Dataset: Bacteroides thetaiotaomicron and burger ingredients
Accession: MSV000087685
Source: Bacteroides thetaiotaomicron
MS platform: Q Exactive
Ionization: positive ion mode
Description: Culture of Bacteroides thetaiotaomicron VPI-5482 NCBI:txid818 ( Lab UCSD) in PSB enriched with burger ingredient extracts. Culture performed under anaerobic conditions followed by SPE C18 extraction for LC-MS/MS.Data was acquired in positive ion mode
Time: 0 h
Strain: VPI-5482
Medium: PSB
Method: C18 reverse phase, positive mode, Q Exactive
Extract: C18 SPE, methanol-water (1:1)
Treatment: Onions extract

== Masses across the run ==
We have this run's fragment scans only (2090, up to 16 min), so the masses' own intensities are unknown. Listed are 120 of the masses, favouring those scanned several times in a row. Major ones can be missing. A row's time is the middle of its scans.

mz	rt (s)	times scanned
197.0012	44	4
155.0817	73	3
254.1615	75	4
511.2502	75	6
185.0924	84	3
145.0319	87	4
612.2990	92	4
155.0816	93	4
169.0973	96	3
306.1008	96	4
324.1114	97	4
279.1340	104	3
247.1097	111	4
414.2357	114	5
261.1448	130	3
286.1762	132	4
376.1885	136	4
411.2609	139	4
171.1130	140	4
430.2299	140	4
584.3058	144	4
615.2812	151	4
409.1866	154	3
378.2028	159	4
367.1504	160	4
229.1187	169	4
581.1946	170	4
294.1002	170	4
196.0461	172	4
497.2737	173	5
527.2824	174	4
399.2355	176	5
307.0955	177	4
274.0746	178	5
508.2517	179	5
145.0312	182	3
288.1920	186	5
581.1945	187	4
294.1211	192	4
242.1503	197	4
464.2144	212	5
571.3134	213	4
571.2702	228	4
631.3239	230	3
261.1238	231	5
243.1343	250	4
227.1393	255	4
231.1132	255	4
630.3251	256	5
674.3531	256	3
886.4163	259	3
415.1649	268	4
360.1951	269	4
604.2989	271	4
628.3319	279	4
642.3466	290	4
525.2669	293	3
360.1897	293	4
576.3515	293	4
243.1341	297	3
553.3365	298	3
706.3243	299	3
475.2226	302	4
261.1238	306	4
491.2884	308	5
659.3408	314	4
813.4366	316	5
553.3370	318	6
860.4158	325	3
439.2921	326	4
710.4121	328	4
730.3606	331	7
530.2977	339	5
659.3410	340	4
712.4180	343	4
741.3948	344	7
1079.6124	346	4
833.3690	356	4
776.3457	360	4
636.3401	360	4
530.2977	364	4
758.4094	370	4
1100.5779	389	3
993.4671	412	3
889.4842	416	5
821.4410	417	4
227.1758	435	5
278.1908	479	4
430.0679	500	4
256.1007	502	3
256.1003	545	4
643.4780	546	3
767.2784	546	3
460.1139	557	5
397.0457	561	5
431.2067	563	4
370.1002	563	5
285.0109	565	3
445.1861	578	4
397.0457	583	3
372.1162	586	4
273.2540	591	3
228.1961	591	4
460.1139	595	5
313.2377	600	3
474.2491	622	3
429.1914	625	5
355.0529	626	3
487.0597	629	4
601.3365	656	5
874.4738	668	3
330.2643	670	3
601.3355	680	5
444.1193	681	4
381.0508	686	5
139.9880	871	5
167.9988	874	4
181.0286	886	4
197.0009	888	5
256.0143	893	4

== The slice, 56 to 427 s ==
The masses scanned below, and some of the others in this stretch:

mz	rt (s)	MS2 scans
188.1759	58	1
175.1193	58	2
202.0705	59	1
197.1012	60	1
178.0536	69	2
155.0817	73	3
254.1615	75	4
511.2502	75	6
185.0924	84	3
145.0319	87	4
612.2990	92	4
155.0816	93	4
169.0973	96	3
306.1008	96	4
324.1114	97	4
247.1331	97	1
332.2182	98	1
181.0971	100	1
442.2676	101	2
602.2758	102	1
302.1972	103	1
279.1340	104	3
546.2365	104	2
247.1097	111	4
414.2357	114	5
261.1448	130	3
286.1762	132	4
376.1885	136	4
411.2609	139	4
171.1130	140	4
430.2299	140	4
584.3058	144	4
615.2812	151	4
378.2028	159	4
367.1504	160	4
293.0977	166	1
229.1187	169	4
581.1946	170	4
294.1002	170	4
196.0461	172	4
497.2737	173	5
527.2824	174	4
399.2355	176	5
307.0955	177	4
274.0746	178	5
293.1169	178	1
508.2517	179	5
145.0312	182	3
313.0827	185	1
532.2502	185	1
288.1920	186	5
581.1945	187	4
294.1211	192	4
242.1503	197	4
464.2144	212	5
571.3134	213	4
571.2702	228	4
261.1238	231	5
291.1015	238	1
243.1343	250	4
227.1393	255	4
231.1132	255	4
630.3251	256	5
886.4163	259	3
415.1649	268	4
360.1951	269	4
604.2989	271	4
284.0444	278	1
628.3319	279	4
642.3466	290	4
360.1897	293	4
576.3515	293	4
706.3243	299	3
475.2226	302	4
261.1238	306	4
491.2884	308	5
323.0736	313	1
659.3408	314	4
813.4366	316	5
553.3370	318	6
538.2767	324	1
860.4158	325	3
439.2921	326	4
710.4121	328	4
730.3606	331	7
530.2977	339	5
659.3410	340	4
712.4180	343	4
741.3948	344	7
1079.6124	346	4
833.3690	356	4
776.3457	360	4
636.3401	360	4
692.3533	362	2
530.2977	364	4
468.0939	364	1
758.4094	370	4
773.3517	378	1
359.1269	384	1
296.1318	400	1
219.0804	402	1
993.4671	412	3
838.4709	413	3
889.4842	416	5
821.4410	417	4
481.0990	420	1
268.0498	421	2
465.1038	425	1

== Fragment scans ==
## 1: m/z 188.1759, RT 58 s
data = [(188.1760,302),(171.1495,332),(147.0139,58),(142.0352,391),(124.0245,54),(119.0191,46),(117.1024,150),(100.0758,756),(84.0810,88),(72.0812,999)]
Likely N1-Acetylspermidine, CC(=O)NCCCNCCCCN (C9H21N3O, [M+H]+).
Candidates for C9H21N3O [M+H]+, with the chance of each: N1-Acetylspermidine, CC(=O)NCCCNCCCCN (84%) | other (16%)
Peaks: 72.0812 = C4H10N+ from *CCCCN | 84.0810 = C5H10N+ | 100.0758 = C5H10NO+ from *CCCNC(C)=O | 117.1024 = C5H13N2O+ from *NCCCNC(C)=O | 171.1495 = C9H19N2O+ (NH3 lost) | 188.1760 = C9H22N3O+ precursor

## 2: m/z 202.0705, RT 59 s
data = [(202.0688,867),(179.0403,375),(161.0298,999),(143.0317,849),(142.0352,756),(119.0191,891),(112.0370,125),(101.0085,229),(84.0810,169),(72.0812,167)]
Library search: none. Formula: undetermined. Fragments with one fitting formula: 84.0810 C5H10N+, 72.0812 C4H10N+. Often a marker: 84.0810 (lysine or pipecolate immonium); isomers are possible.

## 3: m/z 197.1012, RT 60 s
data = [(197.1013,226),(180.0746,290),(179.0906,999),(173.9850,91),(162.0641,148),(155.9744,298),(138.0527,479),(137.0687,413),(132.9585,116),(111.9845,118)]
Neutral formula C6H14N4O2 ([M+Na]+); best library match Arginine, SMILES N=C(N)NCCCC(N)C(=O)O.
Peaks: 137.0687 = C5H10N2NaO+ (CH4N2O lost) | 138.0527 = C5H9NNaO2+ (CH5N3 lost) | 179.0906 = C6H12N4NaO+ (H2O lost) | 180.0746 = C6H11N3NaO2+ (NH3 lost) | 197.1013 = C6H14N4NaO2+ precursor

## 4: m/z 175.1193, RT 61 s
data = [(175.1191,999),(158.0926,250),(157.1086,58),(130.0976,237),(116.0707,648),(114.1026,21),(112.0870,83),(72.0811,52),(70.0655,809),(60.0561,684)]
Elutes with scan 3, and the two masses fit one molecule, C6H14N4O2, as [M+Na]+ there and [M+H]+ here. C6H14N4O2, seen as [M+H]+. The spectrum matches Arginine, N=C(N)NCCCC(N)C(=O)O (MSI level 2).
Peaks: 70.0655 = C4H8N+ | 72.0811 = C4H10N+ | 112.0870 = C5H10N3+ (CH5NO2 lost) | 114.1026 = C5H12N3+ (CH3NO2 lost) | 116.0707 = C5H10NO2+ from *CCCC(N)C(=O)O | 130.0976 = C5H12N3O+ (CH3NO lost) | 157.1086 = C6H13N4O+ (H2O lost) | 158.0926 = C6H12N3O2+ (NH3 lost) | 175.1191 = C6H15N4O2+ precursor

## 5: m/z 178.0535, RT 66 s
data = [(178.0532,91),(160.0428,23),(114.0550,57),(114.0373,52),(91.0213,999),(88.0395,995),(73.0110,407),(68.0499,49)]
Ion C6H12NO3S+, likely [M+H]+ of C6H11NO3S; structure open. Class: Carboxylic acids and derivatives.
Candidates for C6H11NO3S [M+H]+, with the chance of each: S-(1-Propenyl)-cysteine sulfoxide, CC=C[S+]([O-])CC(N)C(=O)O (47%) | 5-methyl-1-oxo-1,4-thiazinane-2-carboxylic acid, CC1C[S+]([O-])C(C(=O)O)CN1 (11%) | 5-methyl-1-oxido-1,4-thiazinan-1-ium-3-carboxylic acid, CC1C[S+]([O-])CC(C(=O)O)N1 (6%) | other (36%)
Peaks: 68.0499 = C4H6N+ | 73.0110 = C3H5S+ | 88.0395 = C3H6NO2+ (C3H6OS lost) | 91.0213 = C3H7OS+ (C3H5NO2 lost) | 114.0373 = C5H8NS+ (CH2O2 + H2O lost) | 114.0550 = C5H8NO2+ (CH4OS lost) | 178.0532 = C6H12NO3S+ precursor

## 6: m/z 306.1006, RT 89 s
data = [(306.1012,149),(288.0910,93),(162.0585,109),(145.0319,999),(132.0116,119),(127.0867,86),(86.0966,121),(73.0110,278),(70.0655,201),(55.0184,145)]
Composition C12H20NO6S+; not identified further. Class: Carboxylic acids and derivatives.
Candidates for C12H21NO7S [M+H-H2O]+, with the chance of each: C=CCSCC(NCC(=O)C(O)C(O)C(O)CO)C(=O)O (30%) | C=CCSCC(NCC1(O)OCC(O)C(O)C1O)C(=O)O (9%) | other (61%)
Peaks: 55.0184 = C3H3O+ | 70.0655 = C4H8N+ | 73.0110 = C3H5S+ | 86.0966 = C5H12N+ | 132.0116 = C4H6NO2S+ | 145.0319 = C6H9O2S+ | 162.0585 = C6H12NO2S+ | 288.0910 = C12H18NO5S+ (H2O lost) | 306.1012 = C12H20NO6S+ precursor

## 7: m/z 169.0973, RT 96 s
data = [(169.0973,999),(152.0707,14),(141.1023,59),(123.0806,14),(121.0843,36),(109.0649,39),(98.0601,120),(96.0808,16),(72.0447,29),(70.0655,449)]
Likely Cyclo(-Ala-Pro), CC1N=C(O)C2CCCN2C1=O (C8H12N2O2, [M+H]+).
Candidates for C8H12N2O2 [M+H]+, with the chance of each: Cyclo(-Ala-Pro), CC1N=C(O)C2CCCN2C1=O (71%) | other (29%)
Peaks: 70.0655 = C4H8N+ pyrrolinium (proline/pyrrolidine immonium) | 72.0447 = C3H6NO+ (C5H7NO lost) | 98.0601 = C5H8NO+ (C3H5NO lost) | 109.0649 = C7H9O+ (CH4N2O lost) | 141.1023 = C7H13N2O+ (CO lost) | 169.0973 = C8H13N2O2+ precursor

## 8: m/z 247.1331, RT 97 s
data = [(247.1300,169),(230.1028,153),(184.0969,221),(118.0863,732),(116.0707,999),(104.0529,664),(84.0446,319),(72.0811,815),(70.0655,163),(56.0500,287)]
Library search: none. Formula: undetermined. Fragments with one fitting formula: 84.0446 C4H6NO+, 72.0811 C4H10N+, 70.0655 C4H8N+, 56.0500 C3H6N+. Often a marker: 84.0446 (glutamate or glutamine fragment), 70.0655 (proline immonium); isomers are possible.

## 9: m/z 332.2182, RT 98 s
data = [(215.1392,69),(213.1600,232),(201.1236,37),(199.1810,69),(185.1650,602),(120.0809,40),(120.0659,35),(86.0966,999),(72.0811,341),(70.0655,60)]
Ion C15H30N3O5+, likely [M+H]+ of C15H29N3O5; structure open. Class: Polypeptides.
Candidates for C15H29N3O5 [M+H]+, with the chance of each: Ile-Ile-Ser, CCC(C)C(N)C(=O)NC(C(=O)NC(CO)C(=O)O)C(C)CC (9%) | Ile-Leu-Ser, CCC(C)C(N)C(=O)NC(CC(C)C)C(=O)NC(CO)C(=O)O (8%) | Leu-Ile-Ser, CCC(C)C(NC(=O)C(N)CC(C)C)C(=O)NC(CO)C(=O)O (7%) | Leu-Leu-Ser, CC(C)CC(N)C(=O)NC(CC(C)C)C(=O)NC(CO)C(=O)O (5%) | other (71%)
Peaks: 70.0655 = C4H8N+ | 72.0811 = C4H10N+ | 86.0966 = C5H12N+ | 185.1650 = C10H21N2O+ | 199.1810 = C11H23N2O+ | 213.1600 = C11H21N2O2+ | 215.1392 = C10H19N2O3+

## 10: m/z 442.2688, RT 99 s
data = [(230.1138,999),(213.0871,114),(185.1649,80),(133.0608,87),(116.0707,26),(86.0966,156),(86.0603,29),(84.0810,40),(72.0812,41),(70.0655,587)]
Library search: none. Formula: undetermined. Fragments with one fitting formula: 86.0966 C5H12N+, 70.0655 C4H8N+. Often a marker: 86.0966 (leucine or isoleucine immonium), 70.0655 (proline immonium); isomers are possible.

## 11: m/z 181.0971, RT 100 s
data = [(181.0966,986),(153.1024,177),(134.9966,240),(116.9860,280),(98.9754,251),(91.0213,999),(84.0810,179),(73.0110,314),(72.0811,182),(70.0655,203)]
Composition C9H13N2O2+; not identified further. This scan alone may not settle the call. Some main peaks are unassigned, so the spectrum may be mixed.

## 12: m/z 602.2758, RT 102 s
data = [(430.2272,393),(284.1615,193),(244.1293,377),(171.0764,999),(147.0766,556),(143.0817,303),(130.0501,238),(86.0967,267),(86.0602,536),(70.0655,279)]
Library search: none. Formula: undetermined. Fragments with one fitting formula: 171.0764 C7H11N2O3+, 147.0766 C5H11N2O3+, 143.0817 C6H11N2O2+, 130.0501 C5H8NO3+, 86.0967 C5H12N+, 86.0602 C4H8NO+, 70.0655 C4H8N+. Often a marker: 86.0967 (leucine or isoleucine immonium), 70.0655 (proline immonium); isomers are possible.

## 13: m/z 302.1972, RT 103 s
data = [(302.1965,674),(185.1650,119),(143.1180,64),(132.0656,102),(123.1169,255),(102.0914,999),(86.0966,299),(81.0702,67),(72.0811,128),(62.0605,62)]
Ion C15H28NO5+, likely [M+H]+ of C15H27NO5; structure open.
Candidates for C15H27NO5 [M+H]+, with the chance of each: CC1(C)CC(OC(=O)CCC(=O)O)CC(C)(C)N1CCO (18%) | CCON1C(C)(C)CC(OC(=O)CCC(=O)O)CC1(C)C (5%) | other (77%)
Peaks: 62.0605 = C2H8NO+ | 72.0811 = C4H10N+ | 81.0702 = C6H9+ | 86.0966 = C5H12N+ | 102.0914 = C5H12NO+ | 123.1169 = C9H15+ | 132.0656 = C5H10NO3+ | 302.1965 = C15H28NO5+ precursor

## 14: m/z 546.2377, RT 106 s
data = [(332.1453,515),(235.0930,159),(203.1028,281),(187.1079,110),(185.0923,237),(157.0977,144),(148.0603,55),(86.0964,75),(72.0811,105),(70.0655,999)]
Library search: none. Formula: undetermined. Fragments with one fitting formula: 157.0977 C7H13N2O2+, 86.0964 C5H12N+, 72.0811 C4H10N+, 70.0655 C4H8N+. Often a marker: 70.0655 (proline immonium); isomers are possible.

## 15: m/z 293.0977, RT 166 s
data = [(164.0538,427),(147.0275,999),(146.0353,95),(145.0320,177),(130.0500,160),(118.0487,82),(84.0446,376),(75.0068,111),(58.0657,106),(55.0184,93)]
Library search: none. Formula: undetermined. Losses from the precursor: C5H7NO3 to 164.0538. Fragments with one fitting formula: 130.0500 C5H8NO3+, 84.0446 C4H6NO+, 58.0657 C3H8N+, 55.0184 C3H3O+. Often a marker: 84.0446 (glutamate or glutamine fragment); isomers are possible.

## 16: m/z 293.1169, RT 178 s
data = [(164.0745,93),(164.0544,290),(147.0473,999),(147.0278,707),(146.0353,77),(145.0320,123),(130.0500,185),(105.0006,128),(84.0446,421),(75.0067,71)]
Tentatively CCCSCC(NC(=O)CCC(N)C(=O)O)C(=O)O (C11H20N2O5S, [M+H]+). Class: Carboxylic acids and derivatives.
Candidates for C11H20N2O5S [M+H]+, with the chance of each: CCCSCC(NC(=O)CCC(N)C(=O)O)C(=O)O (65%) | other (35%)
Peaks: 84.0446 = C4H6NO+ | 105.0006 = C3H5O2S+ | 130.0500 = C5H8NO3+ | 145.0320 = C6H9O2S+ | 147.0473 = C6H11O2S+ | 164.0745 = C6H14NO2S+

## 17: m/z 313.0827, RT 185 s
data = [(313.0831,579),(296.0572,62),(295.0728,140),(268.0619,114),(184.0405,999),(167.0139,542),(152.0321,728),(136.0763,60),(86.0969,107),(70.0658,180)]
Likely Glutamyl-S-allylcysteine, C=CCSCC(NC(=O)CCC(N)C(=O)O)C(=O)O (C11H18N2O5S, [M+Na]+). Class: Carboxylic acids and derivatives.
Candidates for C11H18N2O5S [M+Na]+, with the chance of each: Glutamyl-S-allylcysteine, C=CCSCC(NC(=O)CCC(N)C(=O)O)C(=O)O (83%) | other (17%)
Peaks: 70.0658 = C4H8N+ | 86.0969 = C5H12N+ | 136.0763 = C8H10NO+ | 152.0321 = C5H7NNaO3+ | 184.0405 = C6H11NNaO2S+ | 268.0619 = C10H15NNaO4S+ (CH3NO lost) | 295.0728 = C11H16N2NaO4S+ (H2O lost) | 296.0572 = C11H15NNaO5S+ (NH3 lost) | 313.0831 = C11H18N2NaO5S+ precursor

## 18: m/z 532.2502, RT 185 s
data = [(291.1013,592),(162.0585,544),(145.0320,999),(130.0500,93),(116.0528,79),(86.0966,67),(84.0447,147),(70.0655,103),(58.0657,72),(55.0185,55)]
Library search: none. Formula: undetermined. Fragments with one fitting formula: 130.0500 C5H8NO3+, 86.0966 C5H12N+, 84.0447 C4H6NO+, 70.0655 C4H8N+, 58.0657 C3H8N+.

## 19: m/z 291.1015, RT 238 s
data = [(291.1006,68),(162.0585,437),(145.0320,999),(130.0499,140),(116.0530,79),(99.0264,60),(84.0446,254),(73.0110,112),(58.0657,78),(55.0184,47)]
Tentatively CC=CSCC(NC(=O)CCC(N)C(=O)O)C(=O)O (C11H18N2O5S, [M+H]+). Class: Carboxylic acids and derivatives.
Candidates for C11H18N2O5S [M+H]+, with the chance of each: CC=CSCC(NC(=O)CCC(N)C(=O)O)C(=O)O (54%) | other (46%)
Peaks: 55.0184 = C3H3O+ | 58.0657 = C3H8N+ | 73.0110 = C3H5S+ | 84.0446 = C4H6NO+ | 99.0264 = C5H7S+ | 116.0530 = C5H10NS+ | 130.0499 = C5H8NO3+ | 145.0320 = C6H9O2S+ | 162.0585 = C6H12NO2S+ | 291.1006 = C11H19N2O5S+ precursor

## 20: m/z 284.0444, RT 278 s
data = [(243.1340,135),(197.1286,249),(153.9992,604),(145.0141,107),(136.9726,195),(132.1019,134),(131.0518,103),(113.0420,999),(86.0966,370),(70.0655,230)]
Ion C9H18NO3S3+, likely [M+H]+ of C9H17NO3S3; structure open. Class: Carboxylic acids and derivatives.
Peaks: 70.0655 = C4H8N+ | 86.0966 = C5H12N+ | 113.0420 = C6H9S+ | 131.0518 = C6H11OS+ | 132.1019 = C6H14NO2+ | 136.9726 = C3H5O2S2+ | 145.0141 = C6H9S2+ | 153.9992 = C3H8NO2S2+

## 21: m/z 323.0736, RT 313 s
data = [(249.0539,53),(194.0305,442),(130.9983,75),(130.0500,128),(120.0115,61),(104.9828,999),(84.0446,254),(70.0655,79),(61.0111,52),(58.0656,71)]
Likely gamma-glutamyl-S-allylmercaptocysteine, C=CCSSCC(NC(=O)CCC(N)C(=O)O)C(=O)O (C11H18N2O5S2, [M+H]+). Class: Carboxylic acids and derivatives.
Candidates for C11H18N2O5S2 [M+H]+, with the chance of each: gamma-glutamyl-S-allylmercaptocysteine, C=CCSSCC(NC(=O)CCC(N)C(=O)O)C(=O)O (76%) | other (24%)
Peaks: 58.0656 = C3H8N+ | 61.0111 = C2H5S+ | 70.0655 = C4H8N+ | 84.0446 = C4H6NO+ | 120.0115 = C3H6NO2S+ | 130.0500 = C5H8NO3+ from *C(=O)CCC(N)C(=O)O | 194.0305 = C6H12NO2S2+ from *NC(CSSCC=C)C(=O)O | 249.0539 = C8H13N2O5S+ from *SCC(NC(=O)CCC(N)C(=O)O)C(=O)O

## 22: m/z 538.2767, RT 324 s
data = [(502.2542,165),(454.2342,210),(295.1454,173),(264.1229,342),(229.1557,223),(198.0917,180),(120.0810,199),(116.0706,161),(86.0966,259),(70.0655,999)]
Best ion formula, uncertain: C26H40N3O9+.
Candidates for C26H39N3O9 [M+H]+, with the chance of each: CC(C)CC(NC(=O)C1CCCN1C(=O)C(Cc1ccccc1)NCC(=O)C(O)C(O)C(O)CO)C(=O)O (in silico) (6%) | CCC(C)C(NC(=O)C1CCCN1C(=O)C(Cc1ccccc1)NCC(=O)C(O)C(O)C(O)CO)C(=O)O (in silico) (5%) | other (89%)
Peaks: 70.0655 = C4H8N+ | 86.0966 = C5H12N+ | 116.0706 = C5H10NO2+ | 120.0810 = C8H10N+ | 198.0917 = C13H12NO+ | 229.1557 = C11H21N2O3+ | 264.1229 = C14H18NO4+ | 295.1454 = C18H19N2O2+ | 454.2342 = C25H32N3O5+ | 502.2542 = C26H36N3O7+ (2 H2O lost)

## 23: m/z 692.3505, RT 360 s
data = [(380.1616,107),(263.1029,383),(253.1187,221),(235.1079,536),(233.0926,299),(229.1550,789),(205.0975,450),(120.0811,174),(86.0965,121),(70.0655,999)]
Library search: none. Formula: undetermined. Fragments with one fitting formula: 120.0811 C8H10N+, 86.0965 C5H12N+, 70.0655 C4H8N+. Often a marker: 120.0811 (phenylalanine immonium), 70.0655 (proline immonium); isomers are possible.

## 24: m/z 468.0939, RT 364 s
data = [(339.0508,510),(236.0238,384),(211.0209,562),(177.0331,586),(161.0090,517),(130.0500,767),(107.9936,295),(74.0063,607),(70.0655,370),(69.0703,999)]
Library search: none. Formula candidates: C24H22NO5S2+, score 0.09. Losses from the precursor: C5H7NO3 to 339.0508. Fragments with one fitting formula: 130.0500 C5H8NO3+, 70.0655 C4H8N+, 69.0703 C5H9+. Often a marker: 70.0655 (proline immonium); isomers are possible.

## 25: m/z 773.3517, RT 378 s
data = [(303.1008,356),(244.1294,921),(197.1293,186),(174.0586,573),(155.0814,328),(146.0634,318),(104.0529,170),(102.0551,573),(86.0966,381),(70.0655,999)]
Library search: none. Formula: undetermined. Fragments with one fitting formula: 155.0814 C7H11N2O2+, 102.0551 C4H8NO2+, 86.0966 C5H12N+, 70.0655 C4H8N+. Often a marker: 86.0966 (leucine or isoleucine immonium), 70.0655 (proline immonium); isomers are possible.

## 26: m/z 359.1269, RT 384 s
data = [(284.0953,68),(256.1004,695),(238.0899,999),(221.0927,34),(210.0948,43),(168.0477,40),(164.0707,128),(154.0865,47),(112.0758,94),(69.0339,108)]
Ion C15H23N2O6S+, likely [M+H]+ of C15H22N2O6S; structure open. Class: Carboxylic acids and derivatives.
Peaks: 69.0339 = C4H5O+ | 112.0758 = C6H10NO+ | 154.0865 = C8H12NO2+ | 164.0707 = C9H10NO2+ | 168.0477 = C8H10NOS+ | 210.0948 = C11H16NOS+ | 238.0899 = C12H16NO2S+ | 256.1004 = C12H18NO3S+ | 284.0953 = C13H18NO4S+ (C2H5NO2 lost)

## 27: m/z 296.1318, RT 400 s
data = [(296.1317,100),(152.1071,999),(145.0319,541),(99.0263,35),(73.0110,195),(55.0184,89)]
Best ion formula, uncertain: C15H22NO3S+.
Peaks: 55.0184 = C3H3O+ | 73.0110 = C3H5S+ | 145.0319 = C6H9O2S+ | 152.1071 = C9H14NO+ | 296.1317 = C15H22NO3S+ precursor

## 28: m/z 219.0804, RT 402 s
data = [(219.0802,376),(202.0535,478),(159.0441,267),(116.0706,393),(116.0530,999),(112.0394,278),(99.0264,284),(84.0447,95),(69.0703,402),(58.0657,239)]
Composition C8H15N2O3S+; not identified further. Class: Carboxylic acids and derivatives.
Peaks: 58.0657 = C3H8N+ | 69.0703 = C5H9+ | 84.0447 = C4H6NO+ | 99.0264 = C5H7S+ | 112.0394 = C5H6NO2+ | 116.0530 = C5H10NS+ | 116.0706 = C5H10NO2+ | 202.0535 = C8H12NO3S+ (NH3 lost) | 219.0802 = C8H15N2O3S+ precursor

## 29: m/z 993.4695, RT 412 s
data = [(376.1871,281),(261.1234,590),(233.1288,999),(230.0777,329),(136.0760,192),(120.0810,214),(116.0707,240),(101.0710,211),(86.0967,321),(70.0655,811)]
Ion C47H65N10O14+, likely [M+H]+ of C47H64N10O14; structure open. Class: Polypeptides.
Peaks: 70.0655 = C4H8N+ | 86.0967 = C5H12N+ | 101.0710 = C4H9N2O+ | 116.0707 = C5H10NO2+ | 120.0810 = C8H10N+ | 136.0760 = C8H10NO+ | 230.0777 = C8H12N3O5+ | 233.1288 = C13H17N2O2+ | 261.1234 = C14H17N2O3+ | 376.1871 = C19H26N3O5+

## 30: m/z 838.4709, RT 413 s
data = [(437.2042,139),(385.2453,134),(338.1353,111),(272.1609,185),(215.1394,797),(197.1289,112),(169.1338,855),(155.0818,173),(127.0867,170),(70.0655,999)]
Ion C38H64N9O12+, likely [M+NH4]+ of C38H60N8O12; structure open.
Candidates for C38H60N8O12 [M+NH4]+, with the chance of each: CC(C)CC(NC(=O)C(NC(=O)C1CCCN1C(=O)C(CCC(=O)O)NC(=O)C1CCC(=O)N1)C(C)C)C(=O)NCC(=O)N1CCCC1C(=O)NC(C(=O)O)C(C)C (in silico) (21%) | other (79%)
Peaks: 70.0655 = C4H8N+ | 127.0867 = C6H11N2O+ | 155.0818 = C7H11N2O2+ | 169.1338 = C9H17N2O+ | 197.1289 = C10H17N2O2+ | 215.1394 = C10H19N2O3+ | 272.1609 = C12H22N3O4+

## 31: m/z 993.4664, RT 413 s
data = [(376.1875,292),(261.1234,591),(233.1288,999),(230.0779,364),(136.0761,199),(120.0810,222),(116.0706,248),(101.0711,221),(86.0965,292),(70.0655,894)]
Ion C47H65N10O14+, likely [M+H]+ of C47H64N10O14; structure open. Class: Polypeptides.
Peaks: 70.0655 = C4H8N+ | 86.0965 = C5H12N+ | 101.0711 = C4H9N2O+ | 116.0706 = C5H10NO2+ | 120.0810 = C8H10N+ | 136.0761 = C8H10NO+ | 233.1288 = C13H17N2O2+ | 261.1234 = C14H17N2O3+

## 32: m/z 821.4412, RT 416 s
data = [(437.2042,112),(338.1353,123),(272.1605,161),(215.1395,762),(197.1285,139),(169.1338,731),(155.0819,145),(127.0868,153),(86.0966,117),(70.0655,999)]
Ion C38H61N8O12+, likely [M+H]+ of C38H60N8O12; structure open. Class: Polypeptides.
Candidates for C38H60N8O12 [M+H]+, with the chance of each: CC(C)CC(NC(=O)C(NC(=O)C1CCCN1C(=O)C(CCC(=O)O)NC(=O)C1CCC(=O)N1)C(C)C)C(=O)NCC(=O)N1CCCC1C(=O)NC(C(=O)O)C(C)C (in silico) (19%) | other (81%)
Peaks: 70.0655 = C4H8N+ | 86.0966 = C5H12N+ | 127.0868 = C6H11N2O+ | 155.0819 = C7H11N2O2+ | 169.1338 = C9H17N2O+ | 197.1285 = C10H17N2O2+ | 215.1395 = C10H19N2O3+ | 272.1605 = C12H22N3O4+

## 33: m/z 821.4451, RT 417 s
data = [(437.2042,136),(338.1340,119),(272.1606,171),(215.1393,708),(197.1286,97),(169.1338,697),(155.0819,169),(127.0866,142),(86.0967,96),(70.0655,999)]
Ion C38H61N8O12+, likely [M+H]+ of C38H60N8O12; structure open.
Candidates for C38H60N8O12 [M+H]+, with the chance of each: CC(C)CC(NC(=O)C(NC(=O)C1CCCN1C(=O)C(CCC(=O)O)NC(=O)C1CCC(=O)N1)C(C)C)C(=O)NCC(=O)N1CCCC1C(=O)NC(C(=O)O)C(C)C (in silico) (19%) | other (81%)
Peaks: 70.0655 = C4H8N+ | 86.0967 = C5H12N+ | 127.0866 = C6H11N2O+ | 155.0819 = C7H11N2O2+ | 169.1338 = C9H17N2O+ | 197.1286 = C10H17N2O2+ | 215.1393 = C10H19N2O3+ | 272.1606 = C12H22N3O4+

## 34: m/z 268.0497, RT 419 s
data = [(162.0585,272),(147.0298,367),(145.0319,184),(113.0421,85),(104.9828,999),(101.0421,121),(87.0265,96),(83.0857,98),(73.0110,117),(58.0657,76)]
Ion C9H18NO2S3+, likely [M+H]+ of C9H17NO2S3; structure open. Class: Carboxylic acids and derivatives.
Candidates for C9H17NO2S3 [M+H]+, with the chance of each: C=CCSSC(CC)SCC(N)C(=O)O (in silico) (17%) | other (83%)
Peaks: 58.0657 = C3H8N+ | 73.0110 = C3H5S+ | 83.0857 = C6H11+ | 87.0265 = C4H7S+ | 101.0421 = C5H9S+ | 104.9828 = C3H5S2+ | 113.0421 = C6H9S+ | 145.0319 = C6H9O2S+ | 147.0298 = C6H11S2+ | 162.0585 = C6H12NO2S+

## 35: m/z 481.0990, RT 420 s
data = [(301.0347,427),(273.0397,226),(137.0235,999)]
Ion C21H21O13+, likely [M+H]+ of C21H20O13; structure open.
Peaks: 137.0235 = C7H5O3+ | 273.0397 = C14H9O6+ | 301.0347 = C15H9O7+

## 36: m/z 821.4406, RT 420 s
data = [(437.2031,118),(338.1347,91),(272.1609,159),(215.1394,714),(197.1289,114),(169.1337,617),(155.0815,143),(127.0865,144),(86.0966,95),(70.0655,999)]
Ion C38H61N8O12+, likely [M+H]+ of C38H60N8O12; structure open.
Candidates for C38H60N8O12 [M+H]+, with the chance of each: CC(C)CC(NC(=O)C(NC(=O)C1CCCN1C(=O)C(CCC(=O)O)NC(=O)C1CCC(=O)N1)C(C)C)C(=O)NCC(=O)N1CCCC1C(=O)NC(C(=O)O)C(C)C (in silico) (19%) | other (81%)
Peaks: 70.0655 = C4H8N+ | 86.0966 = C5H12N+ | 127.0865 = C6H11N2O+ | 155.0815 = C7H11N2O2+ | 169.1337 = C9H17N2O+ | 197.1289 = C10H17N2O2+ | 215.1394 = C10H19N2O3+ | 272.1609 = C12H22N3O4+ | 338.1347 = C15H20N3O6+

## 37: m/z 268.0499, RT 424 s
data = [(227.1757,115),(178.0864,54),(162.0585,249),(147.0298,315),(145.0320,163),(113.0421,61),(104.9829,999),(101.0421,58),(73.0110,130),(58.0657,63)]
Ion C9H18NO2S3+, likely [M+H]+ of C9H17NO2S3; structure open.
Candidates for C9H17NO2S3 [M+H]+, with the chance of each: C=CCSSC(CC)SCC(N)C(=O)O (in silico) (17%) | other (83%)
Peaks: 58.0657 = C3H8N+ | 73.0110 = C3H5S+ | 101.0421 = C5H9S+ | 104.9829 = C3H5S2+ | 113.0421 = C6H9S+ | 145.0320 = C6H9O2S+ | 147.0298 = C6H11S2+ | 162.0585 = C6H12NO2S+

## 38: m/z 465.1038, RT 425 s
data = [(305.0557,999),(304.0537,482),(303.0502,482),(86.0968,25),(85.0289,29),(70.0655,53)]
Composition C21H21O12+; not identified further. Some main peaks are unassigned, so the spectrum may be mixed.

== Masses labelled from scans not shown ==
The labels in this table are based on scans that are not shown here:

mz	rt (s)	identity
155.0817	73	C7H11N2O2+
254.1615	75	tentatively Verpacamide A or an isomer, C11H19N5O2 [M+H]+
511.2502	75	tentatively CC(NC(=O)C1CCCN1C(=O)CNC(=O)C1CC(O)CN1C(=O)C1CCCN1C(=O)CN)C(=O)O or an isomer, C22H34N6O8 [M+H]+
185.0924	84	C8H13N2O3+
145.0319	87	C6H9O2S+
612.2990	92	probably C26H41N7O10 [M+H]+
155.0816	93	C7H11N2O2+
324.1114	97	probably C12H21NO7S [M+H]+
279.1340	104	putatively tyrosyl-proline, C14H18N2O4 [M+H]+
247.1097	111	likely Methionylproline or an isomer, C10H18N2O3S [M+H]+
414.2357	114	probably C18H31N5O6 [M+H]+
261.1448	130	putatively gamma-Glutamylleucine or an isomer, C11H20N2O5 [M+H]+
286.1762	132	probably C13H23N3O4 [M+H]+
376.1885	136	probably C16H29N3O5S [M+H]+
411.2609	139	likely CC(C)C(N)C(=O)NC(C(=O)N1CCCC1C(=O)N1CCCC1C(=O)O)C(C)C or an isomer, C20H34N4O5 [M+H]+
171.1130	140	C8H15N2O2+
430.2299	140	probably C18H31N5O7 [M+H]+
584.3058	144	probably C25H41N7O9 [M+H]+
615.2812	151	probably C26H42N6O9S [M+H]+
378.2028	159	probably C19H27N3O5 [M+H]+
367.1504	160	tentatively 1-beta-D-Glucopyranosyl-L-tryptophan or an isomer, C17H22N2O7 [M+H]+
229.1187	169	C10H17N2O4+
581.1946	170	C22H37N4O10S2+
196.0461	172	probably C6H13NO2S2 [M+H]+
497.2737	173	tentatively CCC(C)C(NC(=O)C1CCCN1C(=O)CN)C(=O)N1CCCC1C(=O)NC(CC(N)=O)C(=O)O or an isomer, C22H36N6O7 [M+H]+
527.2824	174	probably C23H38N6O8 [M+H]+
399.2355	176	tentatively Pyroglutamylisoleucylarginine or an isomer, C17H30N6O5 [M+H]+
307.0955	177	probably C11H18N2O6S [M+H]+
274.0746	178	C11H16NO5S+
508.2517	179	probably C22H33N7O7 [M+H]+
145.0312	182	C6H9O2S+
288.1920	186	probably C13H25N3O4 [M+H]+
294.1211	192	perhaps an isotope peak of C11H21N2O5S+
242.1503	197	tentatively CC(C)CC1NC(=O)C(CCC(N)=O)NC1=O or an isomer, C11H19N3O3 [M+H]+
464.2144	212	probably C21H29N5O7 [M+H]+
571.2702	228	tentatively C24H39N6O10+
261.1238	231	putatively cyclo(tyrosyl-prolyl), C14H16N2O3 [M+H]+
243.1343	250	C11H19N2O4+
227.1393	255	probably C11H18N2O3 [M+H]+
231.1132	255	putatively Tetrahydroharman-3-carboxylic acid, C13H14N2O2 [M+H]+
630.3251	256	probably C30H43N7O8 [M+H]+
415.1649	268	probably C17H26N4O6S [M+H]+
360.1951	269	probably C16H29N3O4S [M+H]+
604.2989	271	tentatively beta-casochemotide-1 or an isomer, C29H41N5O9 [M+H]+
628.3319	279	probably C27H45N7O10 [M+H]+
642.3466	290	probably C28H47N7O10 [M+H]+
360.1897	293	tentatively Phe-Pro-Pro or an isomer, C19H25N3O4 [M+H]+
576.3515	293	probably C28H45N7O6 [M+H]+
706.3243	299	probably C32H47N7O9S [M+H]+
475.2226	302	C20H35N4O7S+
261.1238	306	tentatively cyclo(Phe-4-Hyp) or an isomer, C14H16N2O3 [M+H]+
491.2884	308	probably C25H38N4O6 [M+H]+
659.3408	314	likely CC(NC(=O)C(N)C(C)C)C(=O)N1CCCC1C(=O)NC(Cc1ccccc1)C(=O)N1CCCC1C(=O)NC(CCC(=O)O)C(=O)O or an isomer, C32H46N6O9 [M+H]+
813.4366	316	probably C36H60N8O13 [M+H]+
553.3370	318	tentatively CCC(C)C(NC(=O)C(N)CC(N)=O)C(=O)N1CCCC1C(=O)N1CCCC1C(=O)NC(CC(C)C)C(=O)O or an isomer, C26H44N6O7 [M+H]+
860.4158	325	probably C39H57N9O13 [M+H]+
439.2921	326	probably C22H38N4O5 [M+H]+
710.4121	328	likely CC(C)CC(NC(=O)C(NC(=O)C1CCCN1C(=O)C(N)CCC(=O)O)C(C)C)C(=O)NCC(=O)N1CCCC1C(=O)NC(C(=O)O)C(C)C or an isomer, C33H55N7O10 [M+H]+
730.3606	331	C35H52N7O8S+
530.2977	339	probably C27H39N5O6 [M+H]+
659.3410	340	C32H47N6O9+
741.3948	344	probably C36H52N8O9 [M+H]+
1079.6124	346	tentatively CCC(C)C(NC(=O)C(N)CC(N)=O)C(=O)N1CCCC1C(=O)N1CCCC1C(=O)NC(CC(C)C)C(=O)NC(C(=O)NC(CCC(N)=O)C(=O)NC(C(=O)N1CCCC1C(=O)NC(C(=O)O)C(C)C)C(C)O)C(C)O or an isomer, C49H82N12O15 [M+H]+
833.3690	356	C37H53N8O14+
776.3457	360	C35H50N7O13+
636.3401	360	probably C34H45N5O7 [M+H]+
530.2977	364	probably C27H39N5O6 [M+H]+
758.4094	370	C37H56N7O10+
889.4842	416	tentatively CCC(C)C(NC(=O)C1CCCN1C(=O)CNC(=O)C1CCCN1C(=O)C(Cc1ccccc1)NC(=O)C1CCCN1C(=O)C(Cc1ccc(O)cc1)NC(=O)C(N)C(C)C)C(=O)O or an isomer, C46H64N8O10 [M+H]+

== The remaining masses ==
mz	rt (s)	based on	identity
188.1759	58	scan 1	likely N1-Acetylspermidine, C9H21N3O [M+H]+
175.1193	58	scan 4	putatively Arginine, C6H14N4O2 [M+H]+
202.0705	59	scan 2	unknown
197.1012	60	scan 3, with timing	probably [M+Na]+ of the molecule that gives 175.1193 (putatively Arginine)
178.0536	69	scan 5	probably C6H11NO3S [M+H]+
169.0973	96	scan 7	likely Cyclo(-Ala-Pro), C8H12N2O2 [M+H]+
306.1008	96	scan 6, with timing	probably [M+H-H2O]+ of the molecule that gives 324.1114 (C12H21NO7S)
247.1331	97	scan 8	unknown
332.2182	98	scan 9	probably C15H29N3O5 [M+H]+
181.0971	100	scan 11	probably C9H13N2O2+ (the spectrum may be mixed)
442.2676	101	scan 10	unknown
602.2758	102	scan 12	unknown
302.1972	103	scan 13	probably C15H27NO5 [M+H]+
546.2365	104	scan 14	unknown
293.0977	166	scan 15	unknown
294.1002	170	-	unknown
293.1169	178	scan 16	tentatively CCCSCC(NC(=O)CCC(N)C(=O)O)C(=O)O, C11H20N2O5S [M+H]+
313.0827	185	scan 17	likely Glutamyl-S-allylcysteine, C11H18N2O5S [M+Na]+
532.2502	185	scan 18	unknown
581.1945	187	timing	probably [2M+H]+ of the molecule that gives 313.0827 (likely Glutamyl-S-allylcysteine)
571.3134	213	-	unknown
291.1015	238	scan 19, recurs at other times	tentatively CC=CSCC(NC(=O)CCC(N)C(=O)O)C(=O)O, C11H18N2O5S [M+H]+ (perhaps background, or a peak's tail)
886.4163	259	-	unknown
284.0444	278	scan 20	probably C9H17NO3S3 [M+H]+
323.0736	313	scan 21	likely gamma-glutamyl-S-allylmercaptocysteine, C11H18N2O5S2 [M+H]+
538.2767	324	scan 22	tentatively C26H40N3O9+
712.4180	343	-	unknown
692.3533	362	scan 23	unknown
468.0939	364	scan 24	unknown
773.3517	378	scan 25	unknown
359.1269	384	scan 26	probably C15H22N2O6S [M+H]+
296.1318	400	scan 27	tentatively C15H22NO3S+
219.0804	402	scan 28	C8H15N2O3S+
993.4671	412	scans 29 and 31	probably C47H64N10O14 [M+H]+
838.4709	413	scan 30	probably C38H60N8O12 [M+NH4]+
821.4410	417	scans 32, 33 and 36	probably C38H60N8O12 [M+H]+
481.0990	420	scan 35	probably C21H20O13 [M+H]+
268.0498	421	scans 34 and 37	probably C9H17NO2S3 [M+H]+
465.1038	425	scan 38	probably C21H21O12+ (the spectrum may be mixed)

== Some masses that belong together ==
- At 58 s, 2 masses probably come from one molecule, putatively Arginine (C6H14N4O2): 175.1193 [M+H]+ and 197.1012 [M+Na]+.
- At 97 s, 2 masses probably come from one molecule, C12H21NO7S: 324.1114 [M+H]+ and 306.1008 [M+H-H2O]+.
- At 185 s, 2 masses probably come from one molecule, likely Glutamyl-S-allylcysteine (C11H18N2O5S): 313.0827 [M+Na]+ and 581.1945 [2M+H]+.